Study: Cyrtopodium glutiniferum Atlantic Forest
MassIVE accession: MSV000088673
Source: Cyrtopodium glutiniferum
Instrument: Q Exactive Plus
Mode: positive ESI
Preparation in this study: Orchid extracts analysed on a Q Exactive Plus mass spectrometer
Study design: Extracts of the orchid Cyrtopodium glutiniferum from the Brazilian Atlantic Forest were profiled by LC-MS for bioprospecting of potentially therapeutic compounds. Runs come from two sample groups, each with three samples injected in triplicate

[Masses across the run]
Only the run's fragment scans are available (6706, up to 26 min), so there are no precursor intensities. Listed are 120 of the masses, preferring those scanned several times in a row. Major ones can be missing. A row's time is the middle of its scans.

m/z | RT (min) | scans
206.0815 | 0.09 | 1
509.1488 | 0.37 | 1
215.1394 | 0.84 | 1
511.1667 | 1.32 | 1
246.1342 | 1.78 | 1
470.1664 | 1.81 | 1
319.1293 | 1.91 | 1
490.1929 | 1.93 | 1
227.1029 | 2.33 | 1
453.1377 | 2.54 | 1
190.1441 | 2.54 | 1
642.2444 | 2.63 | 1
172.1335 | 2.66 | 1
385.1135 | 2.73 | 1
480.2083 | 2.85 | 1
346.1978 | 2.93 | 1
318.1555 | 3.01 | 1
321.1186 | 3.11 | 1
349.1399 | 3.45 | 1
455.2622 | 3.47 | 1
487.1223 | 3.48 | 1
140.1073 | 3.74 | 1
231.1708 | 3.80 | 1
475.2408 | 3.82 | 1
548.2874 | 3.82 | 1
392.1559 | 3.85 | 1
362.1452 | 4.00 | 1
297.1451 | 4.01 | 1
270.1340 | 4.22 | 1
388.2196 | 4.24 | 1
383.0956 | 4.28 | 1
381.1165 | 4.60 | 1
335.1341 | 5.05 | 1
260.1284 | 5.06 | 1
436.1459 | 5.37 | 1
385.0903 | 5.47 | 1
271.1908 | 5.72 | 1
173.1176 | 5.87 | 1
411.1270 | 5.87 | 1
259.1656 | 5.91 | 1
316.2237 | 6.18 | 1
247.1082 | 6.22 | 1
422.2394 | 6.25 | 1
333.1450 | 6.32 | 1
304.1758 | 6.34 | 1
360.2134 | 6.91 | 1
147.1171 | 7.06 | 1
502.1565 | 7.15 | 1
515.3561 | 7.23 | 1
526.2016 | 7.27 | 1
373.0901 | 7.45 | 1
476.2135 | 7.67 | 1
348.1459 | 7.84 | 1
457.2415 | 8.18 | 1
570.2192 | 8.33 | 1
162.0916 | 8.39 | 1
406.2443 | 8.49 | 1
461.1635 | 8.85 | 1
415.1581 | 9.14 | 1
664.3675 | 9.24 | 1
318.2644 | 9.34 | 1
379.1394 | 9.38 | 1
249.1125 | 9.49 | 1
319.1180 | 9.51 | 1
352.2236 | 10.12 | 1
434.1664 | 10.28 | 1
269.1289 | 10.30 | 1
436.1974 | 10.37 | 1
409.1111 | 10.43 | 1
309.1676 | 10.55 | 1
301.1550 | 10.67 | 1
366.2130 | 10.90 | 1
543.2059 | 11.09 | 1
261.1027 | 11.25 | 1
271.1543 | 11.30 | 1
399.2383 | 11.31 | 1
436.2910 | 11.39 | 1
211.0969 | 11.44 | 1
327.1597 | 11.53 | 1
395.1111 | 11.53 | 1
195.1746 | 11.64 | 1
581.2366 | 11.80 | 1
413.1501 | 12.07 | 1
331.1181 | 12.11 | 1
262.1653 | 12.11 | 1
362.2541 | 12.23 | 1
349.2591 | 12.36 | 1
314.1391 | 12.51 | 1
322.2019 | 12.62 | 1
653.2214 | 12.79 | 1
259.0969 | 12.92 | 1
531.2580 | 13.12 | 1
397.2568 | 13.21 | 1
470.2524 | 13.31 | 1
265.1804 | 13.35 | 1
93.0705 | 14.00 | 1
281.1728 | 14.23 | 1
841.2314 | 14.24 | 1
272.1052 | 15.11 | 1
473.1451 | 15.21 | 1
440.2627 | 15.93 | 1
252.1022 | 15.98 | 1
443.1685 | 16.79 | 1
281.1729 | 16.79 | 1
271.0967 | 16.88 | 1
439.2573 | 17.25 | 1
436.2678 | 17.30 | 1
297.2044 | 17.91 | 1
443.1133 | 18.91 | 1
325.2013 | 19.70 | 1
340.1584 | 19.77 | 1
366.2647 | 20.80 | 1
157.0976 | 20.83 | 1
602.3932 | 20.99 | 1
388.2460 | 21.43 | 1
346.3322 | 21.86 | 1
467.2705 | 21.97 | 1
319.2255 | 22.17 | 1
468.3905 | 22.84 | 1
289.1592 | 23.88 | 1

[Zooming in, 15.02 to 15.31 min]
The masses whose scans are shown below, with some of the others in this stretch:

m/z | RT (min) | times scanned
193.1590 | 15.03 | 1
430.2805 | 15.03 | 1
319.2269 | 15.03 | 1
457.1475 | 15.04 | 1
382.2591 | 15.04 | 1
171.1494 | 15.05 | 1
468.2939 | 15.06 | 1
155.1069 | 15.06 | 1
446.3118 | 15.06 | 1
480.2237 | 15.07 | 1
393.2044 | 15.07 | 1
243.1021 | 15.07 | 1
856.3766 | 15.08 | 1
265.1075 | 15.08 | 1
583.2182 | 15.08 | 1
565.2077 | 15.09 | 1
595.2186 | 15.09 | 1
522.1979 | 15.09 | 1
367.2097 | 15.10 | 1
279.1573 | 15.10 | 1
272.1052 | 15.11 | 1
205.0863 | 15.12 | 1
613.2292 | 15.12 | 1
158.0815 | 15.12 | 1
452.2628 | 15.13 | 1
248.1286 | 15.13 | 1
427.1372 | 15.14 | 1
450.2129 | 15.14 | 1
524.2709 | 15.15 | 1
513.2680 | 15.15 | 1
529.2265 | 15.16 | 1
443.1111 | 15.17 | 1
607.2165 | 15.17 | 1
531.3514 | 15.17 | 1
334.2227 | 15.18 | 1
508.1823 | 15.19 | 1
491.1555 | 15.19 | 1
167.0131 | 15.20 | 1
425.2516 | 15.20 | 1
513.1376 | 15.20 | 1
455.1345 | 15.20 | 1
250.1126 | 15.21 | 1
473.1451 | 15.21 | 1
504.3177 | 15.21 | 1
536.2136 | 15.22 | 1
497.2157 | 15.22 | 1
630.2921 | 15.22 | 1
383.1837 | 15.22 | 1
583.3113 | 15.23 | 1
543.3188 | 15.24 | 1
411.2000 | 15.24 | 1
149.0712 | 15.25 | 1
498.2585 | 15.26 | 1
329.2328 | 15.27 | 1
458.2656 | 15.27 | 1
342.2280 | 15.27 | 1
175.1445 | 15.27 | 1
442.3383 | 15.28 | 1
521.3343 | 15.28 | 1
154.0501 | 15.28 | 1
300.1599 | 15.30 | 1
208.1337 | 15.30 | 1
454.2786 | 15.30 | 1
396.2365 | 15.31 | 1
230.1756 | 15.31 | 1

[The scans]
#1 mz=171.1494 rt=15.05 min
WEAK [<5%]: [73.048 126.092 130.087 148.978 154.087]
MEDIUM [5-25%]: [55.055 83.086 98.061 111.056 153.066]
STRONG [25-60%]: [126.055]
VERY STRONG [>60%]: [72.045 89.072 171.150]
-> Tentatively 3-Cyclohexyl-1,1-dimethylurea, CN(C)C(=O)NC1CCCCC1 or a related isomer (C9H18N2O, [M+H]+). (p = 0.51).
Annotated peaks: 55.055 C4H7+; 72.045 C3H6NO+; 83.086 C6H11+; 89.072 C3H9N2O+; 98.061 C5H8NO+; 126.092 C7H12NO+; 171.150 C9H19N2O+ (precursor)
Candidates for C9H18N2O [M+H]+, with the chance of each: 3-Cyclohexyl-1,1-dimethylurea, CN(C)C(=O)NC1CCCCC1: 0.25; none of these: 0.75

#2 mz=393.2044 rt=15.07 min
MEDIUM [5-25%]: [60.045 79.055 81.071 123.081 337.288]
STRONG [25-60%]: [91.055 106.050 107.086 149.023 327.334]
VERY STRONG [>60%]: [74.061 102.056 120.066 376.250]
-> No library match. No confident formula. Low-mass fragments fit 123.081 C8H11O+, 120.066 C4H10NO3+, 107.086 C8H11+, 106.050 C3H8NO3+, 102.056 C4H8NO2+, 91.055 C7H7+, 79.055 C6H7+, 74.061 C3H8NO+. Commonly read as 91.055 (benzyl or tropylium), though other structures fit.

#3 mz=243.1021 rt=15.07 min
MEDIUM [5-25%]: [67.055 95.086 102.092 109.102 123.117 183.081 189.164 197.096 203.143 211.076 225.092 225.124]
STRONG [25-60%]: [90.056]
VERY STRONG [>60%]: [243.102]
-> The ion is C15H15O3+.

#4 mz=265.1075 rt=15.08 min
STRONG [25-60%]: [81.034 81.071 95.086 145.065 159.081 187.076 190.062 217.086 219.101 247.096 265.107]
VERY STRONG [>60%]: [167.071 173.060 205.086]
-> The ion is C14H17O5+. (p = 0.99).
Annotated peaks: 81.034 C5H5O+; 81.071 C6H9+; 95.086 C7H11+; 145.065 C10H9O+; 159.081 C11H11O+; 167.071 C9H11O3+; 173.060 C11H9O2+; 187.076 C12H11O2+; 217.086 C13H13O3+; 265.107 C14H17O5+ (precursor)
Candidates, with the chance of each: COc1cc(C2OCC3C(O)OCC23)cc(OC)c1O as [M+H-H2O]+: 0.37; COC(=O)C=CC=Cc1cc(OC)c(O)c(OC)c1 as [M+H]+: 0.03; none of these: 0.60

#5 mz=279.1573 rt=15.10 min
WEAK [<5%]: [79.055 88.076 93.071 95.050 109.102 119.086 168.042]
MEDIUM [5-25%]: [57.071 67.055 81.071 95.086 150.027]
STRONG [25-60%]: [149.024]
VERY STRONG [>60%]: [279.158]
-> Ion C14H24NaO4+, likely [M+Na]+ of C14H24O4; structure open.

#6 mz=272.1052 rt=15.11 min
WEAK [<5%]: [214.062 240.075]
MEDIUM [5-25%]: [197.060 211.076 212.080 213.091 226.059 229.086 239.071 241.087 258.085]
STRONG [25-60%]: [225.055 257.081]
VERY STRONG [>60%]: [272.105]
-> Tentative composition C14H14N3O3+. (p = 0.72).
Annotated peaks: 197.060 C13H9O2+; 213.091 C12H11N3O+•; 214.062 C11H8N3O2+; 229.086 C12H11N3O2+•; 239.071 C13H9N3O2+•; 241.087 C13H11N3O2+•; 257.081 C13H11N3O3+•; 272.105 C14H14N3O3+ (precursor)

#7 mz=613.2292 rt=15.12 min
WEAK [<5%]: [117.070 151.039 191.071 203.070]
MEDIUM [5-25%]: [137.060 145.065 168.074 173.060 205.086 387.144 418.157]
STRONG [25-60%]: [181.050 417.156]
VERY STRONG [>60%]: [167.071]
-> Tentative composition C32H37O12+. (p = 0.82).
Annotated peaks: 137.060 C8H9O2+; 145.065 C10H9O+; 167.071 C9H11O3+; 173.060 C11H9O2+; 181.050 C9H9O4+; 205.086 C12H13O3+; 417.156 C22H25O8+

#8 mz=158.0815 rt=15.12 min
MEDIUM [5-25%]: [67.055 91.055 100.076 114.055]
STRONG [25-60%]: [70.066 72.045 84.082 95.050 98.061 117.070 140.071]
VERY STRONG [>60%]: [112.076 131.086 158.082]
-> Ion C7H12NO3+, likely [M+H]+ of C7H11NO3; structure open. (p = 0.75).
Annotated peaks: 67.055 C5H7+; 70.066 C4H8N+; 72.045 C3H6NO+; 84.082 C5H10N+; 95.050 C6H7O+; 98.061 C5H8NO+; 100.076 C5H10NO+; 112.076 C6H10NO+; 114.055 C5H8NO2+; 140.071 C7H10NO2+; 158.082 C7H12NO3+ (precursor)

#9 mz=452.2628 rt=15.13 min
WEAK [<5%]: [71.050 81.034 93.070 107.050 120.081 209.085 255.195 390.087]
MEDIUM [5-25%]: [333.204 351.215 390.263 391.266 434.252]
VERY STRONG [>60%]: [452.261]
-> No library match. No confident formula. Low-mass fragments fit 107.050 C7H7O+, 93.070 C7H9+, 81.034 C5H5O+, 71.050 C4H7O+.

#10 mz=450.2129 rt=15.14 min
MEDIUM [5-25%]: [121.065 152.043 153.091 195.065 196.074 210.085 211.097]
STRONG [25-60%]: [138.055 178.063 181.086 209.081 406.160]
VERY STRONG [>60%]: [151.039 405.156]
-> Tentative composition C23H32NO8+. (p = 0.61).
Annotated peaks: 121.065 C8H9O+; 151.039 C8H7O3+; 153.091 C9H13O2+; 178.063 C10H10O3+•; 181.086 C10H13O3+; 195.065 C10H11O4+; 196.074 C10H12O4+•; 209.081 C11H13O4+; 211.097 C11H15O4+; 405.156 C21H25O8+

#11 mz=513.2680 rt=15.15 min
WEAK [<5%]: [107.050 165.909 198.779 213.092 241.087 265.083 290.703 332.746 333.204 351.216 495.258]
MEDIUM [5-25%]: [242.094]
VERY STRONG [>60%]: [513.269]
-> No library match. No confident formula. Losses from the precursor: H2O to 495.258, C6H10O5 to 351.216. Low-mass fragments fit 107.050 C7H7O+.

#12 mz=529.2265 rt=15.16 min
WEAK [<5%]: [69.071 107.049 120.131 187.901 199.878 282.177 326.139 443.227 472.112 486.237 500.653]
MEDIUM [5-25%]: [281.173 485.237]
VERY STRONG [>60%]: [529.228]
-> Tentative composition C23H38NaO12+. (p = 0.61).
Annotated peaks: 69.071 C5H9+; 107.049 C7H7O+; 281.173 C14H26NaO4+; 443.227 C20H36NaO9+; 485.237 C22H38NaO10+; 529.228 C23H38NaO12+ (precursor)

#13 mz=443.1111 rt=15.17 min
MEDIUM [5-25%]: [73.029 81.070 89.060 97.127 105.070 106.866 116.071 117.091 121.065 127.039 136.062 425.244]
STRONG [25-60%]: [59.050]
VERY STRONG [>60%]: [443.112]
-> Tentative composition C21H24KO8+. Another ion of the same compound would help confirm this. (p = 0.54).
Annotated peaks: 59.050 C3H7O+; 73.029 C3H5O2+; 81.070 C6H9+; 89.060 C4H9O2+; 105.070 C8H9+; 117.091 C6H13O2+; 121.065 C8H9O+; 127.039 C6H7O3+; 443.112 C21H24KO8+ (precursor)

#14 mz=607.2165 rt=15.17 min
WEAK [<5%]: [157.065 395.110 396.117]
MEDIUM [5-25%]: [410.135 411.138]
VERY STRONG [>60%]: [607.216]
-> Ion C31H36NaO11+, likely [M+Na]+ of C31H36O11; structure open. (p = 0.96).
Annotated peaks: 410.135 C21H23NaO7+•; 607.216 C31H36NaO11+ (precursor)
Candidates for C31H36O11 [M+Na]+, with the chance of each: buddlenol B, COc1cc(C(O)C(CO)Oc2c(OC)cc(C3Oc4c(OC)cc(C=CCO)cc4C3CO)cc2OC)ccc1O: 0.25; Hedyotol C, COc1cc(C(O)C(CO)Oc2c(OC)cc(C3OCC4C(c5ccc(O)c(OC)c5)OCC34)cc2OC)ccc1O: 0.23; none of these: 0.52

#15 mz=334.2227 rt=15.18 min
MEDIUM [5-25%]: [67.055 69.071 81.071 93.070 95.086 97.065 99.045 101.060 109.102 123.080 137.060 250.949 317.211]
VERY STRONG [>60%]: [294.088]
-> Tentative composition C16H32NO6+. This spectrum alone may not be enough to confirm it. (p = 0.75).
Annotated peaks: 67.055 C5H7+; 69.071 C5H9+; 81.071 C6H9+; 93.070 C7H9+; 95.086 C7H11+; 97.065 C6H9O+; 99.045 C5H7O2+; 101.060 C5H9O2+; 109.102 C8H13+; 123.080 C8H11O+; 137.060 C8H9O2+

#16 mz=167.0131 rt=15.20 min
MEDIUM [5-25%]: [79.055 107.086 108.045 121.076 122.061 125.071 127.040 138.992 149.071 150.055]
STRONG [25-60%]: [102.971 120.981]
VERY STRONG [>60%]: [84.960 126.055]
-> Reads as calcium adduct ion (CaC5H7N2O2+). (p = 0.65)

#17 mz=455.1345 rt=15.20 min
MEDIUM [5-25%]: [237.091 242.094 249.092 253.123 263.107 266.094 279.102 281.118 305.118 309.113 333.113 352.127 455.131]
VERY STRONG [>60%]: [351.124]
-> Tentative composition C24H23O9+. (p = 0.77).
Annotated peaks: 237.091 C16H13O2+; 249.092 C17H13O2+; 253.123 C17H17O2+; 279.102 C18H15O3+; 351.124 C21H19O5+; 455.131 C24H23O9+ (precursor)

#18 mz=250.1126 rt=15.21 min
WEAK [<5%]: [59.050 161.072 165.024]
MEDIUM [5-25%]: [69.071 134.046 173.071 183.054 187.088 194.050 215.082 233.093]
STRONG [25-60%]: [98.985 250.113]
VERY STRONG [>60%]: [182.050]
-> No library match. Ranked ion formulas (unconfirmed): C11H16N5S+ 0.65. The first would be C11H15N5S as [M+H]+. If C11H16N5S+: peaks explained: 194.050 C7H8N5S+, 182.050 C6H8N5S+, 165.024 C6H5N4S+, 134.046 C5H4N5+, 69.071 C5H9+. Losses from the precursor: C4H8 to 194.050, C5H8 to 182.050.

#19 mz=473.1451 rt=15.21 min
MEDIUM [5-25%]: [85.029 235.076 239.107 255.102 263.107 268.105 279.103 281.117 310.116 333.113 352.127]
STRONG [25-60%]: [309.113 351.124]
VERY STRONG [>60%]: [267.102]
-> Ion C24H25O10+, likely [M+H]+ of C24H24O10; structure open. (p = 0.77).
Annotated peaks: 85.029 C4H5O2+; 235.076 C16H11O2+; 239.107 C16H15O2+; 255.102 C16H15O3+; 263.107 C18H15O2+; 267.102 C17H15O3+; 279.103 C18H15O3+; 309.113 C19H17O4+; 351.124 C21H19O5+

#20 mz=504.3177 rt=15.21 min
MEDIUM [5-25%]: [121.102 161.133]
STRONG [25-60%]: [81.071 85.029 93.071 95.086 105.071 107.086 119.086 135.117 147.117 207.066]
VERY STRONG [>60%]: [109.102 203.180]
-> Ion C25H46NO9+, likely [M+NH4]+ of C25H42O9; structure open. This scan alone may not settle the call. (p = 0.92).
Annotated peaks: 81.071 C6H9+; 85.029 C4H5O2+; 93.071 C7H9+; 95.086 C7H11+; 105.071 C8H9+; 107.086 C8H11+; 109.102 C8H13+; 119.086 C9H11+; 121.102 C9H13+; 135.117 C10H15+; 147.117 C11H15+; 161.133 C12H17+; 203.180 C15H23+; 207.066 C11H11O4+

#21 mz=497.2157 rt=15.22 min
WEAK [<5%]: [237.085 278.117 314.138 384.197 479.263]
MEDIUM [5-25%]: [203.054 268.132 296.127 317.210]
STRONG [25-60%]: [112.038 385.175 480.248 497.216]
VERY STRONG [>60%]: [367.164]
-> Tentative composition C26H34NaO8+. This scan alone may not settle the call.

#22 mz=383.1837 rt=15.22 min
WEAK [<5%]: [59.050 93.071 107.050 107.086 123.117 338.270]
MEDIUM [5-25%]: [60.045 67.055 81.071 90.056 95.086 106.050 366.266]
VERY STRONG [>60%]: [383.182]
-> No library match. No confident formula. Low-mass fragments fit 123.117 C9H15+, 107.086 C8H11+, 106.050 C3H8NO3+, 95.086 C7H11+, 93.071 C7H9+, 90.056 C3H8NO2+, 81.071 C6H9+, 67.055 C5H7+, 60.045 C2H6NO+.

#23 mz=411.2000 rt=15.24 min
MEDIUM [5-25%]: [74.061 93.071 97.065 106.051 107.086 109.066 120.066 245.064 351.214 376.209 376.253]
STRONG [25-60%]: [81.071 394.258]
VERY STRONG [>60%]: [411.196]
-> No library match. No confident formula. Low-mass fragments fit 120.066 C4H10NO3+, 109.066 C7H9O+, 107.086 C8H11+, 106.051 C3H8NO3+, 97.065 C6H9O+, 93.071 C7H9+, 81.071 C6H9+, 74.061 C3H8NO+.

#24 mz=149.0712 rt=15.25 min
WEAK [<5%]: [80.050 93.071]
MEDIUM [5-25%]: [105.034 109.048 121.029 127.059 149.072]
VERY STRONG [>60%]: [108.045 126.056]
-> Tentative composition C8H9N2O+.

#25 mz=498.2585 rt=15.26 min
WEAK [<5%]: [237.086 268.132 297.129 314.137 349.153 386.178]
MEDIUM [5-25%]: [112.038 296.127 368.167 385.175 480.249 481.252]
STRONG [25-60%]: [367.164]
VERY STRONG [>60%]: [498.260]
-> Ion C25H37N3NaO6+, likely [M+Na]+ of C25H37N3O6; structure open. (p = 0.77).
Annotated peaks: 112.038 C3H7NNaO2+; 237.086 C9H14N2NaO4+; 296.127 C16H19NNaO3+; 367.164 C19H24N2NaO4+; 385.175 C19H26N2NaO5+; 480.249 C25H35N3NaO5+; 498.260 C25H37N3NaO6+ (precursor)

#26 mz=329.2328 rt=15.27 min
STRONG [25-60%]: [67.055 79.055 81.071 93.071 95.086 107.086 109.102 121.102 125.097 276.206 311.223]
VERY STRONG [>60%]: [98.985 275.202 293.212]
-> Tentatively the lipid FA 18:2;O3 (C18H32O5, [M+H]+). (p = 0.55).
Annotated peaks: 67.055 C5H7+; 79.055 C6H7+; 81.071 C6H9+; 93.071 C7H9+; 95.086 C7H11+; 107.086 C8H11+; 109.102 C8H13+; 121.102 C9H13+; 125.097 C8H13O+; 275.202 C18H27O2+; 293.212 C18H29O3+; 311.223 C18H31O4+

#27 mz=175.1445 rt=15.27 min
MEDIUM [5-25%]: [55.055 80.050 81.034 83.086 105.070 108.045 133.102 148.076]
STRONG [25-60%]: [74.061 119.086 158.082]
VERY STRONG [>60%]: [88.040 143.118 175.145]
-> The ion is C8H19N2O2+. (p = 0.97).
Annotated peaks: 55.055 C4H7+; 74.061 C3H8NO+; 80.050 C5H6N+; 81.034 C5H5O+; 83.086 C6H11+; 88.040 C3H6NO2+; 143.118 C7H15N2O+; 175.145 C8H19N2O2+ (precursor)
Candidates for C8H18N2O2 [M+H]+, with the chance of each: methyl N-(6-aminohexyl)carbamate, COC(=O)NCCCCCCN: 0.05; NCCCCCCNC(=O)CO (in silico): 0.05; none of these: 0.90

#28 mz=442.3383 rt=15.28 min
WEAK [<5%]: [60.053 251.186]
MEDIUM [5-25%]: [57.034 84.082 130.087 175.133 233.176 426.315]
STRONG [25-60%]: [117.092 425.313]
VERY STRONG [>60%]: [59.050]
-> [M+NH4]+ of C21H44O8, probably PPG (7), CC(O)COC(C)COC(C)COC(C)COC(C)COC(C)COC(C)CO. (p = 0.84).
Annotated peaks: 57.034 C3H5O+; 59.050 C3H7O+; 117.092 C6H13O2+; 175.133 C9H19O3+; 233.176 C12H25O4+; 425.313 C21H45O8+
Candidates for C21H44O8 [M+NH4]+, with the chance of each: PPG (7), CC(O)COC(C)COC(C)COC(C)COC(C)COC(C)COC(C)CO: 0.84; CC(O)COCC(C)OCC(C)OCC(C)OCC(C)OCC(C)OCC(C)O: 0.03; none of these: 0.13

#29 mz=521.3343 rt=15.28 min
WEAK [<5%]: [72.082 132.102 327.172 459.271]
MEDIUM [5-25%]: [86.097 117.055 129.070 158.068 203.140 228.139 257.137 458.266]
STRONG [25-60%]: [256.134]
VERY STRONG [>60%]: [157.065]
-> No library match. No confident formula. Low-mass fragments fit 157.065 C11H9O+, 129.070 C10H9+, 117.055 C5H9O3+, 86.097 C5H12N+.

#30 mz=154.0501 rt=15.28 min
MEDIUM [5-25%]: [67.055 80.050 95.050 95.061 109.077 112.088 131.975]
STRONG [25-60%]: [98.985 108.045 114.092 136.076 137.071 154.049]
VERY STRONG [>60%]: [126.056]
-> Ion C7H8NO3+, likely [M+H]+ of C7H7NO3; structure open. Much of the strong signal is not assigned to this ion.

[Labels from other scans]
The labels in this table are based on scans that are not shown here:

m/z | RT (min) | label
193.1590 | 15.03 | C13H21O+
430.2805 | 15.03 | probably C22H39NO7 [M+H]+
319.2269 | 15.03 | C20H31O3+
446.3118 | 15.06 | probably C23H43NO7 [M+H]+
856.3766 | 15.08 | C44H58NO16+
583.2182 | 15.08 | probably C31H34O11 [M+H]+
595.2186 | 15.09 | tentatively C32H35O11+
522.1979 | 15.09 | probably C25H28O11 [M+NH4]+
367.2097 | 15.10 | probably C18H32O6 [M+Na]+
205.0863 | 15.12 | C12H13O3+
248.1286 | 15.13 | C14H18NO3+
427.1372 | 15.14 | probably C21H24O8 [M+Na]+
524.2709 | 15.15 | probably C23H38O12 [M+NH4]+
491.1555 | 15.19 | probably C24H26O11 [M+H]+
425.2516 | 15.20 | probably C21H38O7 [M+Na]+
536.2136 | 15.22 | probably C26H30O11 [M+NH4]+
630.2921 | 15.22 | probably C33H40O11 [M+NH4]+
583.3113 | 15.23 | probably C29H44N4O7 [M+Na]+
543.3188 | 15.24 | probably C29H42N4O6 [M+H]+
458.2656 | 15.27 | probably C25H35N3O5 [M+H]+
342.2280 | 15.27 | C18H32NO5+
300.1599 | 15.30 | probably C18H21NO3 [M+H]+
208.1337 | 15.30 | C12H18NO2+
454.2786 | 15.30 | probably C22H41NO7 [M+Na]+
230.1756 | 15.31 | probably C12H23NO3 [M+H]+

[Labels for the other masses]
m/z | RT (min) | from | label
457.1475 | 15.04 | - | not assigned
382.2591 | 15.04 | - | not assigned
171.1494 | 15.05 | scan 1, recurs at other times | tentatively 3-Cyclohexyl-1,1-dimethylurea or an isomer, C9H18N2O [M+H]+ (perhaps background, or a peak's tail)
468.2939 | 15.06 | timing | probably [M+Na]+ of the molecule that gives 446.3118 (C23H43NO7)
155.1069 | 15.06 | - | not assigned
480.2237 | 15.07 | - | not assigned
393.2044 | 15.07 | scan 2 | not assigned
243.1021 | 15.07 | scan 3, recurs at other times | probably C15H15O3+ (perhaps background, or a peak's tail)
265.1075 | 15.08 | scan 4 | C14H17O5+
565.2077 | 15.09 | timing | probably [M+H-H2O]+ of the molecule that gives 583.2182 (C31H34O11)
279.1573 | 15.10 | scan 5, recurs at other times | probably C14H24O4 [M+Na]+ (perhaps background, or a peak's tail)
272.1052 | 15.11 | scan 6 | tentatively C14H14N3O3+
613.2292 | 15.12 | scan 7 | tentatively C32H37O12+
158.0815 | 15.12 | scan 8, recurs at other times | probably C7H11NO3 [M+H]+ (perhaps background, or a peak's tail)
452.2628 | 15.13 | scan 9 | not assigned
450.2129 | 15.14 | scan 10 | tentatively C23H32NO8+
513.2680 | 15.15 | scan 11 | not assigned
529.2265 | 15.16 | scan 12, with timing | probably [M+Na]+ of the molecule that gives 524.2709 (C23H38O12)
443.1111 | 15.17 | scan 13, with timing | probably [M+K]+ of the molecule that gives 427.1372 (C21H24O8)
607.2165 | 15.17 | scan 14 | probably C31H36O11 [M+Na]+
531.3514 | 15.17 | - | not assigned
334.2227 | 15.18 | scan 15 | tentatively C16H32NO6+
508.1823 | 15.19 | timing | probably [M+NH4]+ of the molecule that gives 491.1555 (C24H26O11)
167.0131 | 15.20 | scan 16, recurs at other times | probably a calcium adduct ion (perhaps background, or a peak's tail)
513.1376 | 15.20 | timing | probably [M+Na]+ of the molecule that gives 491.1555 (C24H26O11)
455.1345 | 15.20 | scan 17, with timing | probably [M+H-2H2O]+ of the molecule that gives 491.1555 (C24H26O11)
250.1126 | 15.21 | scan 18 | not assigned
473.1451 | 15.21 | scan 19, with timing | probably [M+H-H2O]+ of the molecule that gives 491.1555 (C24H26O11)
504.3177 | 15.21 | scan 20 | probably C25H42O9 [M+NH4]+
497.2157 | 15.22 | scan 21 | tentatively C26H34NaO8+
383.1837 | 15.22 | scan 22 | not assigned
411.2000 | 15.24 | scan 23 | not assigned
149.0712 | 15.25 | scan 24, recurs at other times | tentatively C8H9N2O+ (perhaps background, or a peak's tail)
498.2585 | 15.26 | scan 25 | probably C25H37N3O6 [M+Na]+
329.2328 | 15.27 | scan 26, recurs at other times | tentatively FA 18:2;O3, C18H32O5 [M+H]+ (perhaps background, or a peak's tail)
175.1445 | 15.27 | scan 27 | C8H19N2O2+
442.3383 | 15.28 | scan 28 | likely PPG (7), C21H44O8 [M+NH4]+, usually a lab contaminant
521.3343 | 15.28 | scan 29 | not assigned
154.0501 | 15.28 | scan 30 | probably C7H7NO3 [M+H]+ (the spectrum may be mixed)
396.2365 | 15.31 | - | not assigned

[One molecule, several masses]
- At 15.06 min, 2 masses probably come from one molecule, C23H43NO7: 446.3118 [M+H]+ and 468.2939 [M+Na]+.
- At 15.08 min, 2 masses probably come from one molecule, C31H34O11: 583.2182 [M+H]+ and 565.2077 [M+H-H2O]+.
- At 15.14 min, 2 masses probably come from one molecule, C21H24O8: 427.1372 [M+Na]+ and 443.1111 [M+K]+.
- At 15.15 min, 2 masses probably come from one molecule, C23H38O12: 524.2709 [M+NH4]+ and 529.2265 [M+Na]+.
- At 15.19 min, 5 masses probably come from one molecule, C24H26O11: 491.1555 [M+H]+, 513.1376 [M+Na]+, 508.1823 [M+NH4]+, 473.1451 [M+H-H2O]+ and 455.1345 [M+H-2H2O]+.